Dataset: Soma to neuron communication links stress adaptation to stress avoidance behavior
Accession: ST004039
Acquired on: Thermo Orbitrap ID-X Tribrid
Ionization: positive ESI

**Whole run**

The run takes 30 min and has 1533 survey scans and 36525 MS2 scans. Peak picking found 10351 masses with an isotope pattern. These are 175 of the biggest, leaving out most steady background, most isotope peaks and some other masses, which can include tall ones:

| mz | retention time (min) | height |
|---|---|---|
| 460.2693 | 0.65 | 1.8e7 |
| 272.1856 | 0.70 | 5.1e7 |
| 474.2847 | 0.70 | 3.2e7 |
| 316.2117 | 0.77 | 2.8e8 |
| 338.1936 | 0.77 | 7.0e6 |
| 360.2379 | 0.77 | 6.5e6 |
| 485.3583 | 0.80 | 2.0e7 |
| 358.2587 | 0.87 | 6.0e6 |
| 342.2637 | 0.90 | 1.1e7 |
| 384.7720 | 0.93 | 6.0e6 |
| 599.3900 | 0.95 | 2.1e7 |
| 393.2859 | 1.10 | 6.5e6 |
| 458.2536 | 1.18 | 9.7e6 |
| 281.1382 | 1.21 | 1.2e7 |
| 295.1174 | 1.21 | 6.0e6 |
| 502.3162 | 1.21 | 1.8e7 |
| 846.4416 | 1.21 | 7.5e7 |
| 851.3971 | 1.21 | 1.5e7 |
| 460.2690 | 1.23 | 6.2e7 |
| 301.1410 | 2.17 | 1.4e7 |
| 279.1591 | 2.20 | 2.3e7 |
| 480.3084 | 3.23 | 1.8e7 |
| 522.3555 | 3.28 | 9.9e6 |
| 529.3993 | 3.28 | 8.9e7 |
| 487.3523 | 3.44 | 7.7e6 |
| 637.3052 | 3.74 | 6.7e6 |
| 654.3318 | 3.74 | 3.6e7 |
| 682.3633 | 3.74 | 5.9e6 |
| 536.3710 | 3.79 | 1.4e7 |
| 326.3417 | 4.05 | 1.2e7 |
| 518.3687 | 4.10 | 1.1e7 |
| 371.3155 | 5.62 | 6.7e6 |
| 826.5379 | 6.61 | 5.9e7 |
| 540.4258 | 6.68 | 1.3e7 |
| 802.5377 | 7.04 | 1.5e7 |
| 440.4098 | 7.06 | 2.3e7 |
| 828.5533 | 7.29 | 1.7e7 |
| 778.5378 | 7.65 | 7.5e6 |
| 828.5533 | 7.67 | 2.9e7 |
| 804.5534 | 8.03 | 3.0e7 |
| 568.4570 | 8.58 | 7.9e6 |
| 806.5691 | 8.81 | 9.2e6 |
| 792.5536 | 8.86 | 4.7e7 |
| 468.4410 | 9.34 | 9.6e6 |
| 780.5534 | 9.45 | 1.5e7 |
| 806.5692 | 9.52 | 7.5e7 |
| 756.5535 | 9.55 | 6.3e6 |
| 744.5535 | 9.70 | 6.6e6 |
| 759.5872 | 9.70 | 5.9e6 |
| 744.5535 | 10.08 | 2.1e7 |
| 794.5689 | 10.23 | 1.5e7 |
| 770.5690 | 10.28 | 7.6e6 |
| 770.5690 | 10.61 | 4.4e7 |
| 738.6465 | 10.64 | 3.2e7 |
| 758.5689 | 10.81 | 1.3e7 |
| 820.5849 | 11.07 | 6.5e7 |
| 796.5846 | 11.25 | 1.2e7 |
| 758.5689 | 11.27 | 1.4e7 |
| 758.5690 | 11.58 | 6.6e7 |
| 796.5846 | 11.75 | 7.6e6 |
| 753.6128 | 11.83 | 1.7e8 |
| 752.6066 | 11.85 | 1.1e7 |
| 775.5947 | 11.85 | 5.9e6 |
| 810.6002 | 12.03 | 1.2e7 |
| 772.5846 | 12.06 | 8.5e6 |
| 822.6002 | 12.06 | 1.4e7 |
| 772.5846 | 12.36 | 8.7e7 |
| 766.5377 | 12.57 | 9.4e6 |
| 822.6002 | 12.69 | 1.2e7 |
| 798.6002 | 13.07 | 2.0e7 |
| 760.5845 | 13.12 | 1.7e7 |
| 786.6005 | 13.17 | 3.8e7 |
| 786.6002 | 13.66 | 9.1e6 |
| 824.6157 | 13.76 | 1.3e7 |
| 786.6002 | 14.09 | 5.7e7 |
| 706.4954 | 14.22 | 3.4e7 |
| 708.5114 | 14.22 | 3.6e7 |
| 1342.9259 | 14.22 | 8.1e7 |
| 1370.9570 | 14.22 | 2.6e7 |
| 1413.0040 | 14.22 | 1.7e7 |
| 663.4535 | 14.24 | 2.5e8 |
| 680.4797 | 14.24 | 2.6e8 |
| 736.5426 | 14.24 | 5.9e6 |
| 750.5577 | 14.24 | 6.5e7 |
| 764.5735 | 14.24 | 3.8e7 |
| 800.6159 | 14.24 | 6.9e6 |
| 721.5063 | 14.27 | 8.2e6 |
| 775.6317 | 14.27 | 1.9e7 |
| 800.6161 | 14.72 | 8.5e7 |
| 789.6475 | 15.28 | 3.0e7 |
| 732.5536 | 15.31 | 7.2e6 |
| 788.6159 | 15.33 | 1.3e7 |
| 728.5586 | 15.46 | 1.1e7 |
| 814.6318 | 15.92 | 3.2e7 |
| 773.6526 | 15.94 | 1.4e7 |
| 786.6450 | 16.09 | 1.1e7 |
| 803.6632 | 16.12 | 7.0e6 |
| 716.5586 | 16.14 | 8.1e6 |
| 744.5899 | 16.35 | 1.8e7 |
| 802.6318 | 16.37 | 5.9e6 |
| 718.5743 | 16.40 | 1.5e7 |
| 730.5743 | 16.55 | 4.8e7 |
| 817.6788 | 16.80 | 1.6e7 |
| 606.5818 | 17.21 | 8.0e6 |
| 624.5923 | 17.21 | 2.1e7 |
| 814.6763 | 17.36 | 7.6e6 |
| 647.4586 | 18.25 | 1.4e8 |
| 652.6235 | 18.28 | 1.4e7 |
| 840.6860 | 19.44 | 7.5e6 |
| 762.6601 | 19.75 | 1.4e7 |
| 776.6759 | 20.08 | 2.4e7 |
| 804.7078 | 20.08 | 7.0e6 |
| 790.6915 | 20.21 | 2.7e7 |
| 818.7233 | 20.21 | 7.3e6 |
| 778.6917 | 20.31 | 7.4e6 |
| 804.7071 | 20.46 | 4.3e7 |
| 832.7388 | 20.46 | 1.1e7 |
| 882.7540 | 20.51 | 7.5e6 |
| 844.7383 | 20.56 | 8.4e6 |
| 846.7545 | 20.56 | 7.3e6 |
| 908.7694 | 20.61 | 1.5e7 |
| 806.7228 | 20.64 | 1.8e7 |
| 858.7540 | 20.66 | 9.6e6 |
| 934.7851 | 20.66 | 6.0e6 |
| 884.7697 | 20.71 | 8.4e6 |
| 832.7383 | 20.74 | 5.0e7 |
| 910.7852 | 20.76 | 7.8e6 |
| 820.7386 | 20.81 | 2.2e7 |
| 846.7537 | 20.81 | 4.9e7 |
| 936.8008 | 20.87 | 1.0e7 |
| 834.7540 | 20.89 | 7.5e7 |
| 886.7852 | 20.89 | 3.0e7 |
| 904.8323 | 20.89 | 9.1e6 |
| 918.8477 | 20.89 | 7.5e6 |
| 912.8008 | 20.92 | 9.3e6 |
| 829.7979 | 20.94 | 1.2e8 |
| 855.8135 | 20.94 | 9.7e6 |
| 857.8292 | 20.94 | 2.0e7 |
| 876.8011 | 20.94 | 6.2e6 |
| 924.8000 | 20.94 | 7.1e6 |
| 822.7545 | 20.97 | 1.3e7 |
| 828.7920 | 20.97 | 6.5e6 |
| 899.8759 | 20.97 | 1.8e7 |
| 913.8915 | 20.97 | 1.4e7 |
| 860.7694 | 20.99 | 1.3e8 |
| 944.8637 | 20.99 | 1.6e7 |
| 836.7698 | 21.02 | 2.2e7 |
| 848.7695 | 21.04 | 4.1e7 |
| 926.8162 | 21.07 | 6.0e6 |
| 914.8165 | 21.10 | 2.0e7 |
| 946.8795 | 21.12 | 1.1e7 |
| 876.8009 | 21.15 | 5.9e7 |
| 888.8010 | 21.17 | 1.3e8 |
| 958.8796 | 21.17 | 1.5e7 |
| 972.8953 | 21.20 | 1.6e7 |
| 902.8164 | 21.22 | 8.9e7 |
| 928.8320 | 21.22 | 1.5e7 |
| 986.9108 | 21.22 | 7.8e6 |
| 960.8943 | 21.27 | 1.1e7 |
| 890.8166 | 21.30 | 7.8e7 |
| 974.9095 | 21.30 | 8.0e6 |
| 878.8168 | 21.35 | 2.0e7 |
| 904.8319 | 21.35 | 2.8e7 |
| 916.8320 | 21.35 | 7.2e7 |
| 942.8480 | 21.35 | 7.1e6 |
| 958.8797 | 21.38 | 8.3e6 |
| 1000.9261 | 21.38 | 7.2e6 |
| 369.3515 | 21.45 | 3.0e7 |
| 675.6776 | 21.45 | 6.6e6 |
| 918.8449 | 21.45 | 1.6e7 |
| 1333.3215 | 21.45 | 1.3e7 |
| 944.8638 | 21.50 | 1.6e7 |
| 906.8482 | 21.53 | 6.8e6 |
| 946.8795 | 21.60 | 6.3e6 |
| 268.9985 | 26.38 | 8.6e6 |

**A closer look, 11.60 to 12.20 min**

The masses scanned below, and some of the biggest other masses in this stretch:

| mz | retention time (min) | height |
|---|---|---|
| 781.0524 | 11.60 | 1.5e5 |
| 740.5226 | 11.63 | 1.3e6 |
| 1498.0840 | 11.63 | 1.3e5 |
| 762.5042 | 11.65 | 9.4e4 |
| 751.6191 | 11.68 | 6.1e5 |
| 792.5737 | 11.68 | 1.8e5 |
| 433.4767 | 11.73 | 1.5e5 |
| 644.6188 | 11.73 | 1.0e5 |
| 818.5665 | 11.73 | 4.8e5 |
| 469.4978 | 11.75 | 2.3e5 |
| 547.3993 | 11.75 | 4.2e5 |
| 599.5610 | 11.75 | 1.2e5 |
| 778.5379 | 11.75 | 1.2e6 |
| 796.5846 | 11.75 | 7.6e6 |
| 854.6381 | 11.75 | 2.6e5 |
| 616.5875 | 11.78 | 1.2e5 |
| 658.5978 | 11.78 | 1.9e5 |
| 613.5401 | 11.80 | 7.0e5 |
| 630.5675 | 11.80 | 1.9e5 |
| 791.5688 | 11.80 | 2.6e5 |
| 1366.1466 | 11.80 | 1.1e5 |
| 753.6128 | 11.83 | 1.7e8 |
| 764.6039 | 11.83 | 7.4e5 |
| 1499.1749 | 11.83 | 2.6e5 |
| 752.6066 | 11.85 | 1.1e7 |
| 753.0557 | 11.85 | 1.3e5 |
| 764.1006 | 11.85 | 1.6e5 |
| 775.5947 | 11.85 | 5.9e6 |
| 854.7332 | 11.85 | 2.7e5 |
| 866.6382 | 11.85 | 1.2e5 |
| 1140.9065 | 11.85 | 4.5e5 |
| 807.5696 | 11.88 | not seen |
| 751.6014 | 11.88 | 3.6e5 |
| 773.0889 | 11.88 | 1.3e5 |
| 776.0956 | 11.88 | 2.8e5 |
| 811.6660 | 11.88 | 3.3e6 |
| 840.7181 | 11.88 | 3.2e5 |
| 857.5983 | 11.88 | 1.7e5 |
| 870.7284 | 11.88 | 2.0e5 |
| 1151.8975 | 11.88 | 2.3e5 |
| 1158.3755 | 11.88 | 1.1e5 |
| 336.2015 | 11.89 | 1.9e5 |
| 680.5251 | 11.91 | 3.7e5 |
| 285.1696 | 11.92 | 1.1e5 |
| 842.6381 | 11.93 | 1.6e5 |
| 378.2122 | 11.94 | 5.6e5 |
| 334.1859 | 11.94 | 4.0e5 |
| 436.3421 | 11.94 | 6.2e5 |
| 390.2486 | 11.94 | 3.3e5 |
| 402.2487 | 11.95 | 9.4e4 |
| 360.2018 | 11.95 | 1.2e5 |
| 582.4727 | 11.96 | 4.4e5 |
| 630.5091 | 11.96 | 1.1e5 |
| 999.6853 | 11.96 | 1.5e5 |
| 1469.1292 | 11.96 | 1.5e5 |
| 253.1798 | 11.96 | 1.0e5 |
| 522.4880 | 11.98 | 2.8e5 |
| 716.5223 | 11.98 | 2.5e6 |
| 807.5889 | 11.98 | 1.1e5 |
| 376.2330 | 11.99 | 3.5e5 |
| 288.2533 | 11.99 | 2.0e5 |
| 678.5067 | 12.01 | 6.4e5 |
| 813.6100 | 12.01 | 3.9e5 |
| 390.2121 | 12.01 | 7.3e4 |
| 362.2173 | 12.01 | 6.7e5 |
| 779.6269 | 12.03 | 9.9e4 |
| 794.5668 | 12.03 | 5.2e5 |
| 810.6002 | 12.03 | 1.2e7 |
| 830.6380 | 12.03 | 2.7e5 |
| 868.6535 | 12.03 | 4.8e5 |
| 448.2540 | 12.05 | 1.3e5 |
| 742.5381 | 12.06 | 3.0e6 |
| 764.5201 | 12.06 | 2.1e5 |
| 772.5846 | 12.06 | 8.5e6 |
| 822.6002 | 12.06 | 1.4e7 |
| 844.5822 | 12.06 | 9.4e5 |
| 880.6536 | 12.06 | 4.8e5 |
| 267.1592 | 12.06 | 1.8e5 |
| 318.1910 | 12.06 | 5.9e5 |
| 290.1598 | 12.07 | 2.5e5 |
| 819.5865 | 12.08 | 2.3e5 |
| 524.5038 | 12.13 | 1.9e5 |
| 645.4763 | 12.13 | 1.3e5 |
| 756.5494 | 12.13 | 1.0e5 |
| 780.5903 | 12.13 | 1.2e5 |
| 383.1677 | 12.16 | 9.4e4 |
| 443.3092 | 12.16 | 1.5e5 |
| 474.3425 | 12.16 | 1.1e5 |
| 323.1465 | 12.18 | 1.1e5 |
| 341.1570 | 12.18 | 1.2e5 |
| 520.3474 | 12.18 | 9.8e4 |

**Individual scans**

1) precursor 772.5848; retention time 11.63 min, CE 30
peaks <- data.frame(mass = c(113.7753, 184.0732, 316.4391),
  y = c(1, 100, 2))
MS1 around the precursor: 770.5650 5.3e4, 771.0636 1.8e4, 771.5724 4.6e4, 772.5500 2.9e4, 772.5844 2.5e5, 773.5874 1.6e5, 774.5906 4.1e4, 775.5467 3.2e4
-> Likely formula C43H82NO8P ([M+H]+, ion C43H83NO8P+). Estimated probability 0.81. Likely class: Glycerophospholipids. A better scan would help confirm this.
Fragment ions: m/z 184.0732 C5H15NO4P+

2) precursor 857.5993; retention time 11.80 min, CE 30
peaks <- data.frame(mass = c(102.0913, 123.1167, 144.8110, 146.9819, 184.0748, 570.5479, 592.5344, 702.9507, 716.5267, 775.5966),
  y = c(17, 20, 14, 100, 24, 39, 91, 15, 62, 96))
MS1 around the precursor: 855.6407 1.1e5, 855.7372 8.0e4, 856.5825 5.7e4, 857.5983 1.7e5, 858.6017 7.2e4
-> Low-mass fragments fit 123.1167 C9H15+, 102.0913 C5H12NO+. Formula: undetermined. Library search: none.

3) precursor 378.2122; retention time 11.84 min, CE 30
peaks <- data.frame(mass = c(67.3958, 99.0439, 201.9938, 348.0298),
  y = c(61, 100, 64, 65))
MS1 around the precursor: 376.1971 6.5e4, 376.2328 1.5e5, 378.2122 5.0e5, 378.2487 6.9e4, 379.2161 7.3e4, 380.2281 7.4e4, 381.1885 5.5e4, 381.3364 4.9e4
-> Tentative composition C17H32NO8+. A better scan would help confirm this. Much of the strong signal is not assigned to this ion.

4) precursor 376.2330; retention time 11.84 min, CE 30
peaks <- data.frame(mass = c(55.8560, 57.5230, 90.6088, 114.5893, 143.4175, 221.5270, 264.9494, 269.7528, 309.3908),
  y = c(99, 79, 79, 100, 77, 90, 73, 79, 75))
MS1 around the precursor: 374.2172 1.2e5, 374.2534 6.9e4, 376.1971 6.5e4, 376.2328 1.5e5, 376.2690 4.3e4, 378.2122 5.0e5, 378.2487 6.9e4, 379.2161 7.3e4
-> Tentative composition C18H34NO7+. A better scan would help confirm this. Much of the strong signal is not assigned to this ion.

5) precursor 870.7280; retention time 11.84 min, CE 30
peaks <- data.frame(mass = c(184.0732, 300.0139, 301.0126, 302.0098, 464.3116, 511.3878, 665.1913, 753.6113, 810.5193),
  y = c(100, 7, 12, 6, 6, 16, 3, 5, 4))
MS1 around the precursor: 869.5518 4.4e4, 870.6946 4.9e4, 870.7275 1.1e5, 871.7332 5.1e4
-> Tentative composition C51H101NO7P+. A better scan would help confirm this. Estimated probability 0.84.
Fragment ions: m/z 184.0732 C5H15NO4P+; m/z 464.3116 C23H47NO6P+

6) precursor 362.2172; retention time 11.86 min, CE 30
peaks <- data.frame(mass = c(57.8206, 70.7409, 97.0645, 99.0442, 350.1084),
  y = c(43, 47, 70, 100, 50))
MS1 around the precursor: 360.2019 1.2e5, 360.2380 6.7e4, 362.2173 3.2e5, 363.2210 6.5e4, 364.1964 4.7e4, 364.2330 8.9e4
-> Tentative composition C17H32NO7+. Estimated probability 0.89.
Fragment ions: m/z 97.0645 C6H9O+; m/z 99.0442 C5H7O2+
Ranked candidates for C17H28O7 [M+NH4]+: [6-oxo-6-(2-prop-2-enoyloxyethoxy)hexyl] 6-hydroxyhexanoate, C=CC(=O)OCCOC(=O)CCCCCOC(=O)CCCCCO 34%; other 66%

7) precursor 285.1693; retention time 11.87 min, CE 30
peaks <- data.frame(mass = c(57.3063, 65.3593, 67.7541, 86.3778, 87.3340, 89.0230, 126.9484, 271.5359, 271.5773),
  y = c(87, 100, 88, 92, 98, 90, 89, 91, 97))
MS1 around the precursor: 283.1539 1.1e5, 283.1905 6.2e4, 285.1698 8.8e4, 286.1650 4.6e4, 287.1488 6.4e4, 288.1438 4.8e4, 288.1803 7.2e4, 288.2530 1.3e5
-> Tentative composition C15H25O5+. Another ion of the same compound would help confirm this. Much of the strong signal is not assigned to this ion.

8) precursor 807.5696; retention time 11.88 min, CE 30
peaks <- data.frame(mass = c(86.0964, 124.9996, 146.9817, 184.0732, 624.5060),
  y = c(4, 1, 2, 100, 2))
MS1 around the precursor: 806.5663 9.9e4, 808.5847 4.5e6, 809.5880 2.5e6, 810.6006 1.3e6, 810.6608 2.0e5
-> Tentative composition C44H82NNaO8P+. Estimated probability 0.84. Likely class: Glycerophospholipids. What was isolated is the M+1 isotope of that ion.

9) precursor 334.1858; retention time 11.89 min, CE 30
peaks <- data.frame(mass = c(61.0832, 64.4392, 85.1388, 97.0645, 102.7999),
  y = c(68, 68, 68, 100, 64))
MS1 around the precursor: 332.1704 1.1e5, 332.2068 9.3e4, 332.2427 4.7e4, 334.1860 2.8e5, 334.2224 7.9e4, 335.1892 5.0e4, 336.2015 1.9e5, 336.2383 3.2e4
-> Ion formula C15H28NO7+; adduct and structure open. A better scan would help confirm this. Much of the strong signal is not assigned to this ion.

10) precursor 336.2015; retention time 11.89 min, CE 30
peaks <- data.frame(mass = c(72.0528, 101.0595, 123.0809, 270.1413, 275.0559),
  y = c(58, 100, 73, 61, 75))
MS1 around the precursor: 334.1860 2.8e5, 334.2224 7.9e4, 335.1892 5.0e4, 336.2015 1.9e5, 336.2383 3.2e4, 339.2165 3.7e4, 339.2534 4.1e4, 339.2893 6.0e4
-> Ion formula C15H30NO7+; adduct and structure open. Another ion of the same compound would help confirm this. Much of the strong signal is not assigned to this ion.

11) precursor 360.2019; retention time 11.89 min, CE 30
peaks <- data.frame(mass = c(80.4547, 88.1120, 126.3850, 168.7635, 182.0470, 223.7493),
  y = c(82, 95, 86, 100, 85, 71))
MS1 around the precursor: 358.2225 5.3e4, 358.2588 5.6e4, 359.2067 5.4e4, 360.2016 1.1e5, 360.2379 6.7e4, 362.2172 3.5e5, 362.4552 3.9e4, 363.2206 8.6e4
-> Tentative composition C17H30NO7+. Another ion of the same compound would help confirm this. Much of the strong signal is not assigned to this ion.

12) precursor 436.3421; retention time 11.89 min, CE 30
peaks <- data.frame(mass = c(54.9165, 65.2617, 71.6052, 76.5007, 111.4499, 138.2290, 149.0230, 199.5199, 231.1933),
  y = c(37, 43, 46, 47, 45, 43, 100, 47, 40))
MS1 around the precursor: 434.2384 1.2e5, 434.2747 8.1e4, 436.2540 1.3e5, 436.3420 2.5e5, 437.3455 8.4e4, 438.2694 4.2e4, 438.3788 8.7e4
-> Tentative composition C26H46NO4+. Much of the strong signal is not assigned to this ion.

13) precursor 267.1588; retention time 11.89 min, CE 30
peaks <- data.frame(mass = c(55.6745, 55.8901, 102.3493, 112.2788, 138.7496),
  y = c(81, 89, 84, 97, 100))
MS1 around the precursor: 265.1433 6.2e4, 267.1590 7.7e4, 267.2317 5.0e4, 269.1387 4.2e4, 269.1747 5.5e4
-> Tentative composition C15H23O4+. A better scan would help confirm this. Much of the strong signal is not assigned to this ion.

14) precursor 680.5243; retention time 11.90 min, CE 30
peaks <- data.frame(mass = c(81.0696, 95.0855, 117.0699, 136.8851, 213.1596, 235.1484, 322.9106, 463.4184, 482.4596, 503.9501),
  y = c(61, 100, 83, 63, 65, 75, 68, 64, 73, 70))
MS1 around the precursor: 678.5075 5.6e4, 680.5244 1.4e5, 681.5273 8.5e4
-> Ion formula C43H70NO5+; adduct and structure open. A better scan would help confirm this.

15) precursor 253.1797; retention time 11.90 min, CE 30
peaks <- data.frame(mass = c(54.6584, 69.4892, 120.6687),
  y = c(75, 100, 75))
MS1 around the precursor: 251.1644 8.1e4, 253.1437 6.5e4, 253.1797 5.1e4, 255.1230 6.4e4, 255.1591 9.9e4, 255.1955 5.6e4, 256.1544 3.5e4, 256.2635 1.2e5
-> Tentative composition C15H25O3+. A better scan would help confirm this. Much of the strong signal is not assigned to this ion. The spectrum may be mixed.

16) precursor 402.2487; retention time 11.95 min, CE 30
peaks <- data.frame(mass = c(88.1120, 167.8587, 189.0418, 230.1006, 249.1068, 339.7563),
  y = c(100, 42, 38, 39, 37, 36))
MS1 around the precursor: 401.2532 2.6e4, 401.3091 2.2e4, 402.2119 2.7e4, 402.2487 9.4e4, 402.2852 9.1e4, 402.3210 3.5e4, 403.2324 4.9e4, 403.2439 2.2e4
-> Tentative composition C20H36NO7+. Another ion of the same compound would help confirm this. The spectrum may be mixed.

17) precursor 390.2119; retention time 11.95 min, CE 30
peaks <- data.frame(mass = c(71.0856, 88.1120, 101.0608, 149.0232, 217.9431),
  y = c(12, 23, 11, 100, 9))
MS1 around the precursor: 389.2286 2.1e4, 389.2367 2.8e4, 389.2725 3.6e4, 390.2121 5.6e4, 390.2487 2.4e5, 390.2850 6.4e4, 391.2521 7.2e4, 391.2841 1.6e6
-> Low-mass fragments fit 88.1120 C5H14N+, 71.0856 C5H11+. Formula: undetermined. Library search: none. The spectrum may be mixed.

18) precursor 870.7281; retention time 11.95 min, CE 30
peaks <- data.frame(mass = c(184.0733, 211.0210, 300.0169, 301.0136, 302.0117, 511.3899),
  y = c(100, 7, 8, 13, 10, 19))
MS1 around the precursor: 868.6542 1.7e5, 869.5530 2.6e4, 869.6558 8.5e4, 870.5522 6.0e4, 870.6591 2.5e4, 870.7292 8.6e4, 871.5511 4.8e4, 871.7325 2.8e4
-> Tentative composition C51H101NO7P+. A better scan would help confirm this. Estimated probability 0.85.
Fragment ions: m/z 184.0733 C5H15NO4P+; m/z 511.3899 C30H56O4P+

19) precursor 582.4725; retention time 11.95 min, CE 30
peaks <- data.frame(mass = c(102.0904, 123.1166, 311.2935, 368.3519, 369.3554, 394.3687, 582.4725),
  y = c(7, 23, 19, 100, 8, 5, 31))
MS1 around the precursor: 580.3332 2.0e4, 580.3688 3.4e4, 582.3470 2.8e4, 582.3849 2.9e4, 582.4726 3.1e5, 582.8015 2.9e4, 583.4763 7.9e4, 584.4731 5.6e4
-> Ion formula C34H64NO6+; adduct and structure open. Estimated probability 0.93.
Fragment ions: m/z 102.0904 C5H12NO+; m/z 123.1166 C9H15+; m/z 311.2935 C20H39O2+; m/z 368.3519 C23H46NO2+; m/z 582.4725 C34H64NO6+ precursor

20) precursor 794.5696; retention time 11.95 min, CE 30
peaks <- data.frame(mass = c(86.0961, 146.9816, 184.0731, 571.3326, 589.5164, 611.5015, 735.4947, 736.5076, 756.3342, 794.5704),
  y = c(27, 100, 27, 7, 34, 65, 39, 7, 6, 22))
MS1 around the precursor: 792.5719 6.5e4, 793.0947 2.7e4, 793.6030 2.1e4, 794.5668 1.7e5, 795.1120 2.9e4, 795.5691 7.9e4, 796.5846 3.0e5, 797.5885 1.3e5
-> Tentative composition C43H82NNaO8P+. Estimated probability 0.67. Likely class: Glycerophospholipids.
Fragment ions: m/z 86.0961 C5H12N+; m/z 146.9816 C2H5NaO4P+; m/z 589.5164 C36H70NaO4+; m/z 794.5704 C43H82NNaO8P+ precursor

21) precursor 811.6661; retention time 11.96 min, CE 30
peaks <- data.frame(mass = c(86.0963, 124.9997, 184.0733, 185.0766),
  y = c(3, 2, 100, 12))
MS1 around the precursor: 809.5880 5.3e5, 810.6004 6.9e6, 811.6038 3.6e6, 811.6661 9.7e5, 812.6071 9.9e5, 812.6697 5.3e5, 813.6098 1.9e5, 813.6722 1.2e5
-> A weak lead: SM 42:3;O2, C47H91N2O6P, [M+H]+. Estimated probability 0.57. The spectrum may be mixed.
Fragment ions: m/z 184.0733 C5H15NO4P+

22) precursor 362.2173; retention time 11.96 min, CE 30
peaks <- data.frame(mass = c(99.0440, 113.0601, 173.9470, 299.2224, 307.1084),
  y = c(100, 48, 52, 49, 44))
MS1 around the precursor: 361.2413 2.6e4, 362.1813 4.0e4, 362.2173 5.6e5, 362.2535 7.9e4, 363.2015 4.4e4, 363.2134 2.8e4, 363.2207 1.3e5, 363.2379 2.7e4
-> Ion formula C17H32NO7+; adduct and structure open. A better scan would help confirm this. Estimated probability 0.92.
Fragment ions: m/z 99.0440 C5H7O2+; m/z 113.0601 C6H9O2+
Ranked candidates for C17H28O7 [M+NH4]+: [6-oxo-6-(2-prop-2-enoyloxyethoxy)hexyl] 6-hydroxyhexanoate, C=CC(=O)OCCOC(=O)CCCCCOC(=O)CCCCCO 21%; other 79%

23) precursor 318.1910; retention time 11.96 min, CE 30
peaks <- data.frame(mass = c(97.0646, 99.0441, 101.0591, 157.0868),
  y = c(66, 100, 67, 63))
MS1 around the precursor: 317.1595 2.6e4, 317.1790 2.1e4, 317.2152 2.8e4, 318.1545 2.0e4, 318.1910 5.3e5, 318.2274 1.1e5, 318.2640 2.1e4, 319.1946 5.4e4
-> Tentative composition C15H28NO6+. Estimated probability 0.52.
Fragment ions: m/z 97.0646 C6H9O+; m/z 99.0441 C5H7O2+; m/z 101.0591 C5H9O2+

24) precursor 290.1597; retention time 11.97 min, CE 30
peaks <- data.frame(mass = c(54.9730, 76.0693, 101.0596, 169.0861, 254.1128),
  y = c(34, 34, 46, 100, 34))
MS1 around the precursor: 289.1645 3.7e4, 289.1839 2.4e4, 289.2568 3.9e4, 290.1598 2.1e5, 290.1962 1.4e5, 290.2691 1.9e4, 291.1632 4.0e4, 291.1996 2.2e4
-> Likely formula C13H20O6 ([M+NH4]+, ion C13H24NO6+). A better scan would help confirm this. Estimated probability 0.86.
Fragment ions: m/z 101.0596 C5H9O2+; m/z 169.0861 C9H13O3+

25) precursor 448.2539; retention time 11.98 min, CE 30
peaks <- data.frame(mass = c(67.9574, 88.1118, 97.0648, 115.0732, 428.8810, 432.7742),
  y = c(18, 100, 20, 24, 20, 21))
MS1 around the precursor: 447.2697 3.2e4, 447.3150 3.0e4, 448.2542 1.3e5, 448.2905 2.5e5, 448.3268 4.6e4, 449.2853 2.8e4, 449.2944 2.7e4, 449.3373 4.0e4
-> Low-mass fragments fit 97.0648 C6H9O+, 88.1118 C5H14N+. Formula candidates: C21H38NO9+, score 0.27. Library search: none. The spectrum may be mixed.

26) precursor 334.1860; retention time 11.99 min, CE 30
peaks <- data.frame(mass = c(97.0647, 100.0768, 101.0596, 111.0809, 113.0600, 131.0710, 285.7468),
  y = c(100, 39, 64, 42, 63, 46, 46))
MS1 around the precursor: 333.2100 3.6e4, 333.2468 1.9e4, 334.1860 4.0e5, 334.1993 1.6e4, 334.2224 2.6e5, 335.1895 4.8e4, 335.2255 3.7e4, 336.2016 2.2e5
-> Likely formula C15H24O7 ([M+NH4]+, ion C15H28NO7+). Estimated probability 0.77.
Fragment ions: m/z 97.0647 C6H9O+; m/z 101.0596 C5H9O2+; m/z 111.0809 C7H11O+; m/z 113.0600 C6H9O2+; m/z 131.0710 C6H11O3+

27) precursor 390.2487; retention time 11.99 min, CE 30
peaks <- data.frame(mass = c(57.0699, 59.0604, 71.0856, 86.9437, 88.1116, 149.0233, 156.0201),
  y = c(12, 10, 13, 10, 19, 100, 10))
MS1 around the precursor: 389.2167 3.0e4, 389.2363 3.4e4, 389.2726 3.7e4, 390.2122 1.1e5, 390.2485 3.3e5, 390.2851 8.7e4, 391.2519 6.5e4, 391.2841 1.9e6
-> Low-mass fragments fit 88.1116 C5H14N+, 71.0856 C5H11+, 59.0604 C2H7N2+, 57.0699 C4H9+. Formula: undetermined. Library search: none.

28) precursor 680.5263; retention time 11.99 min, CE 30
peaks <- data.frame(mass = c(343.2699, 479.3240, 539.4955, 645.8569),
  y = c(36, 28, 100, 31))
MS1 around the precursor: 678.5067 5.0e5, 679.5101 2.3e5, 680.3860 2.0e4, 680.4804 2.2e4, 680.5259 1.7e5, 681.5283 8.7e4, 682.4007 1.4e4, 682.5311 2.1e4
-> Tentative composition C43H70NO5+. A better scan would help confirm this.

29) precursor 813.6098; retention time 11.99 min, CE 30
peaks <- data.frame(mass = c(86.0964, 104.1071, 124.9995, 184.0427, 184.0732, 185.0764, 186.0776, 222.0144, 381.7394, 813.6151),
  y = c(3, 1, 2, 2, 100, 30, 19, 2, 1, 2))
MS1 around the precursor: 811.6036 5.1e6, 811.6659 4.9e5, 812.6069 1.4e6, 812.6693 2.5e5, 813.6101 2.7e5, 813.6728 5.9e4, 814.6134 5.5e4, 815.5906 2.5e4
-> Tentative composition C45H86N2O8P+. Another ion of the same compound would help confirm this. Estimated probability 0.65.
Fragment ions: m/z 184.0732 C5H15NO4P+; m/z 813.6151 C45H86N2O8P+ precursor

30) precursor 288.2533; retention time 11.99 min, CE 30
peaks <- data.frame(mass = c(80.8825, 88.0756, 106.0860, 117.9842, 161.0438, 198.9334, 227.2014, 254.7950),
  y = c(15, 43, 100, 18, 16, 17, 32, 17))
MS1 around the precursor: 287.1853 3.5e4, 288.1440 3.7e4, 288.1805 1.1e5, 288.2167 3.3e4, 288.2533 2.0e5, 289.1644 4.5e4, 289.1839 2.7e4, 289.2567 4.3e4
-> Ion formula C16H34NO3+; adduct and structure open. A better scan would help confirm this. Estimated probability 0.98.
Fragment ions: m/z 88.0756 C4H10NO+; m/z 106.0860 C4H12NO2+
Ranked candidates for C16H33NO3 [M+H]+: Lauryl diethanolamide, CCCCCCCCCCCC(=O)N(CCO)CCO 29%; other 71%

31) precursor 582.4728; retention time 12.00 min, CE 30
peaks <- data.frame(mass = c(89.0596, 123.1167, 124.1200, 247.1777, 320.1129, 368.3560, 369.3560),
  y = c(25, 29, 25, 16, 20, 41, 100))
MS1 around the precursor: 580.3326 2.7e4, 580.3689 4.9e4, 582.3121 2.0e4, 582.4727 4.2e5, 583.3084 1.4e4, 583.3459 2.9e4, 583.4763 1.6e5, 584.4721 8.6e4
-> Ion formula C34H64NO6+; adduct and structure open. A better scan would help confirm this.

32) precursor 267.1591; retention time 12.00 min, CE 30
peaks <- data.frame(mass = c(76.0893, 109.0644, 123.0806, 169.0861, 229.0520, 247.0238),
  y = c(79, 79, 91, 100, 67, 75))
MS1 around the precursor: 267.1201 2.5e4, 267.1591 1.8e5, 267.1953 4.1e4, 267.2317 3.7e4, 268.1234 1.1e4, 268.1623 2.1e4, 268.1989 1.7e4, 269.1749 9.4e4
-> Tentative composition C15H23O4+. Estimated probability 0.72.
Fragment ions: m/z 109.0644 C7H9O+; m/z 123.0806 C8H11O+; m/z 169.0861 C9H13O3+
Ranked candidates for C15H22O4 [M+H]+: COC(=O)C1CC=CC1C1COC2(CCCCC2)O1 9%; 4,6,6-trimethyl-5-(2-oxohexoxy)cyclohex-4-ene-1,3-dione, CCCCC(=O)COC1=C(C)C(=O)CC(=O)C1(C)C 3%; other 88%

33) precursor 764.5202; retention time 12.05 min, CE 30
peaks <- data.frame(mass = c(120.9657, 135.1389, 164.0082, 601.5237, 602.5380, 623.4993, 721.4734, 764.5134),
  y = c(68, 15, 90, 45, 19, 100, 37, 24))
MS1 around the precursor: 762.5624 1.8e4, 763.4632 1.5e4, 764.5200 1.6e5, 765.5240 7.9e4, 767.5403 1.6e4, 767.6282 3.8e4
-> Likely formula C41H76NO8P ([M+Na]+, ion C41H76NNaO8P+). Estimated probability 0.98. Likely class: Glycerophospholipids.
Fragment ions: m/z 164.0082 C2H8NNaO4P+; m/z 623.4993 C39H68NaO4+; m/z 764.5134 C41H76NNaO8P+ precursor

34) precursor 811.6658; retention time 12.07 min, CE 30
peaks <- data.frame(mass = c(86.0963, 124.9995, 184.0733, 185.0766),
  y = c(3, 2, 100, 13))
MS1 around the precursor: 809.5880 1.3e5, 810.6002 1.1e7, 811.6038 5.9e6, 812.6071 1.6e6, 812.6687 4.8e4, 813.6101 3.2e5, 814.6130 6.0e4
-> A weak lead: SM 42:3;O2, C47H91N2O6P, [M+H]+. Estimated probability 0.57. The spectrum may be mixed.
Fragment ions: m/z 184.0733 C5H15NO4P+

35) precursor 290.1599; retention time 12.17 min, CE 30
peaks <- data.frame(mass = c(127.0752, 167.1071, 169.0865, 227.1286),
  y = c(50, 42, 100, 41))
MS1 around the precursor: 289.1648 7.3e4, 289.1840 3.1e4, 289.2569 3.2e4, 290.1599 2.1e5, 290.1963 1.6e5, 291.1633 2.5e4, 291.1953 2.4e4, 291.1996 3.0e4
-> Tentative composition C13H24NO6+. Estimated probability 0.79.
Fragment ions: m/z 127.0752 C7H11O2+; m/z 167.1071 C10H15O2+; m/z 169.0865 C9H13O3+
Ranked candidates for C13H23NO6 [M+H]+: diethyl 2-[(2S)-4-methyl-1-nitropentan-2-yl]propanedioate, CCOC(=O)C(C(=O)OCC)C(CC(C)C)C[N+](=O)[O-] 18%; other 82%

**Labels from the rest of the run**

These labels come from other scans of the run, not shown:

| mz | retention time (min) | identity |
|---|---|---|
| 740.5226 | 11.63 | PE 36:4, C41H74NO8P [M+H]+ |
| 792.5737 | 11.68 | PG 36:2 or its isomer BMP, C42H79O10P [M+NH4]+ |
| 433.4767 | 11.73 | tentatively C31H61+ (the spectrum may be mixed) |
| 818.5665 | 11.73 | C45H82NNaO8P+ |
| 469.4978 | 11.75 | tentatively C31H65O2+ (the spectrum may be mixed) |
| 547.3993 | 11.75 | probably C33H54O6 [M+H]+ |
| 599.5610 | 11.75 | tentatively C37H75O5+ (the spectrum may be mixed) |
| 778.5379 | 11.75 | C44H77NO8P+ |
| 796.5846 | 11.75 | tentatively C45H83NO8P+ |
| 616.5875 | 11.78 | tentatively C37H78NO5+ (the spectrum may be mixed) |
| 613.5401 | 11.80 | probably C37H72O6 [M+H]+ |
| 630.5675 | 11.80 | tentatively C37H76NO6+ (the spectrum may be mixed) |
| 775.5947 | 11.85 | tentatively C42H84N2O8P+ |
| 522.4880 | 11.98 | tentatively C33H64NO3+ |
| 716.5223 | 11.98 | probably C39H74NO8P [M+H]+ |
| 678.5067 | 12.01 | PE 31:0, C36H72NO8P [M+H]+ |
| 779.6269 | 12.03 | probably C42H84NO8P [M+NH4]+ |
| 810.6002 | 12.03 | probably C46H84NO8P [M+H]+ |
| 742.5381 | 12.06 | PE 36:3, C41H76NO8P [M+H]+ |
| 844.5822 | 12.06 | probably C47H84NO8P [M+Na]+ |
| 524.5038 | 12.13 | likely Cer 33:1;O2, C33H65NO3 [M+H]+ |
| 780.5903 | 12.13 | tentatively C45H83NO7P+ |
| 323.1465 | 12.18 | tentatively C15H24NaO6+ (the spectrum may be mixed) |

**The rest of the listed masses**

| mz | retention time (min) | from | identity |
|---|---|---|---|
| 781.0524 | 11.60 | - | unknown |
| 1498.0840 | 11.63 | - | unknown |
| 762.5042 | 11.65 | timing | probably [M+Na]+ of the molecule that gives 740.5226 (PE 36:4) |
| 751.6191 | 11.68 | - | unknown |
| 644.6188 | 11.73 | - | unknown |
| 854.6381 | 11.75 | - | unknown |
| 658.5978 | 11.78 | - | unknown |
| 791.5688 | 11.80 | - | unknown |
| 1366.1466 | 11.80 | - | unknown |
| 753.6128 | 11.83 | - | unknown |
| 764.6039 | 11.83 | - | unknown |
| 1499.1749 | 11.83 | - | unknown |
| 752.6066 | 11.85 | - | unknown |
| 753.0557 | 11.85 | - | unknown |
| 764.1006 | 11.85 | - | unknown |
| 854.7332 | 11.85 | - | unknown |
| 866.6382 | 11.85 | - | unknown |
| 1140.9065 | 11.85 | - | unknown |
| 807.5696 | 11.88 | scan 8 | perhaps an isotope peak of C44H82NNaO8P+ (not in the survey scan, so doubtful) |
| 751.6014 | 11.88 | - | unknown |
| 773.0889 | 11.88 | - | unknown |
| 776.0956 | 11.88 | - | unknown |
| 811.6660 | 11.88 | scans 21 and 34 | tentatively SM 42:3;O2, C47H91N2O6P [M+H]+ (the spectrum may be mixed) |
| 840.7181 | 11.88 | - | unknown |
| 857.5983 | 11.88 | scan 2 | unknown |
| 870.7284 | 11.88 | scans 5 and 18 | tentatively C51H101NO7P+ |
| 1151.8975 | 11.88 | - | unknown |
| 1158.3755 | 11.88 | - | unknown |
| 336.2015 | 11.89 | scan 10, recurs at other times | probably C15H30NO7+ (the spectrum may be mixed) (perhaps background, or a peak's tail) |
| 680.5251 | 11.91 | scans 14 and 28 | probably C43H70NO5+ |
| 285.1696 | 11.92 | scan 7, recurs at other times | tentatively C15H25O5+ (the spectrum may be mixed) (perhaps background, or a peak's tail) |
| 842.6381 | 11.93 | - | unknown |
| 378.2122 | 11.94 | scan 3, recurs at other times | tentatively C17H32NO8+ (the spectrum may be mixed) (perhaps background, or a peak's tail) |
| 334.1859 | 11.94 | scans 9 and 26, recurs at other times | probably C15H24O7 [M+NH4]+ (perhaps background, or a peak's tail) |
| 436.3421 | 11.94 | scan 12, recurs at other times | tentatively C26H46NO4+ (the spectrum may be mixed) (perhaps background, or a peak's tail) |
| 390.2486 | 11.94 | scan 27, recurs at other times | unknown (perhaps background, or a peak's tail) |
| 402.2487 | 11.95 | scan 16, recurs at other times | tentatively C20H36NO7+ (the spectrum may be mixed) (perhaps background, or a peak's tail) |
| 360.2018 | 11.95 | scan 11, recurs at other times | tentatively C17H30NO7+ (the spectrum may be mixed) (perhaps background, or a peak's tail) |
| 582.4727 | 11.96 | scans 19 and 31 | C34H64NO6+ |
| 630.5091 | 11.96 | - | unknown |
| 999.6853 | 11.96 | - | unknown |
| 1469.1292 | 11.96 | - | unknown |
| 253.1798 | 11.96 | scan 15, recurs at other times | tentatively C15H25O3+ (the spectrum may be mixed) (perhaps background, or a peak's tail) |
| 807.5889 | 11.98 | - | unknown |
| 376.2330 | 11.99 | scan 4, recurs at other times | tentatively C18H34NO7+ (the spectrum may be mixed) (perhaps background, or a peak's tail) |
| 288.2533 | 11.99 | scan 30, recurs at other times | probably C16H34NO3+ (perhaps background, or a peak's tail) |
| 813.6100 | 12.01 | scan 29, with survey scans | probably an isotope peak of 810.6002, and not the ion that its scan alone suggests |
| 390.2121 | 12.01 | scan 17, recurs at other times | unknown (perhaps background, or a peak's tail) |
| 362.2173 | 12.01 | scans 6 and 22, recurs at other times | tentatively C17H32NO7+ (perhaps background, or a peak's tail) |
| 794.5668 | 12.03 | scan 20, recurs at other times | tentatively C43H82NNaO8P+ (perhaps background, or a peak's tail) |
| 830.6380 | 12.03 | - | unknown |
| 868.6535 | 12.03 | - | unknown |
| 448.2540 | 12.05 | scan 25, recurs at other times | unknown (perhaps background, or a peak's tail) |
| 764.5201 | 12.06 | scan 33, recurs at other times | probably C41H76NO8P [M+Na]+ (perhaps background, or a peak's tail) |
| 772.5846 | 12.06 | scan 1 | probably C43H82NO8P [M+H]+ |
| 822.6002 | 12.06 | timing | probably [M+H]+ of the molecule that gives 844.5822 (C47H84NO8P) |
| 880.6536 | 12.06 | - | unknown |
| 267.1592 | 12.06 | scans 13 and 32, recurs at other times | tentatively C15H23O4+ (the spectrum may be mixed) (perhaps background, or a peak's tail) |
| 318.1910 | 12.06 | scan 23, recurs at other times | tentatively C15H28NO6+ (perhaps background, or a peak's tail) |
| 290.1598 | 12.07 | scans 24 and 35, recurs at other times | probably C13H20O6 [M+NH4]+ (perhaps background, or a peak's tail) |
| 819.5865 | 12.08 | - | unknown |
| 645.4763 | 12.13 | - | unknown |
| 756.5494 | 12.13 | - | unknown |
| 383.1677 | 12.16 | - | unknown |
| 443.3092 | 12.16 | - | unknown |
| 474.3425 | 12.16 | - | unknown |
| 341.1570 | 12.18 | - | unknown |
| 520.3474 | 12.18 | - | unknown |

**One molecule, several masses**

- At 11.63 min, 2 masses probably come from one molecule, PE 36:4 (C41H74NO8P): 740.5226 [M+H]+ and 762.5042 [M+Na]+.
- At 12.06 min, 2 masses probably come from one molecule, C47H84NO8P: 844.5822 [M+Na]+ and 822.6002 [M+H]+.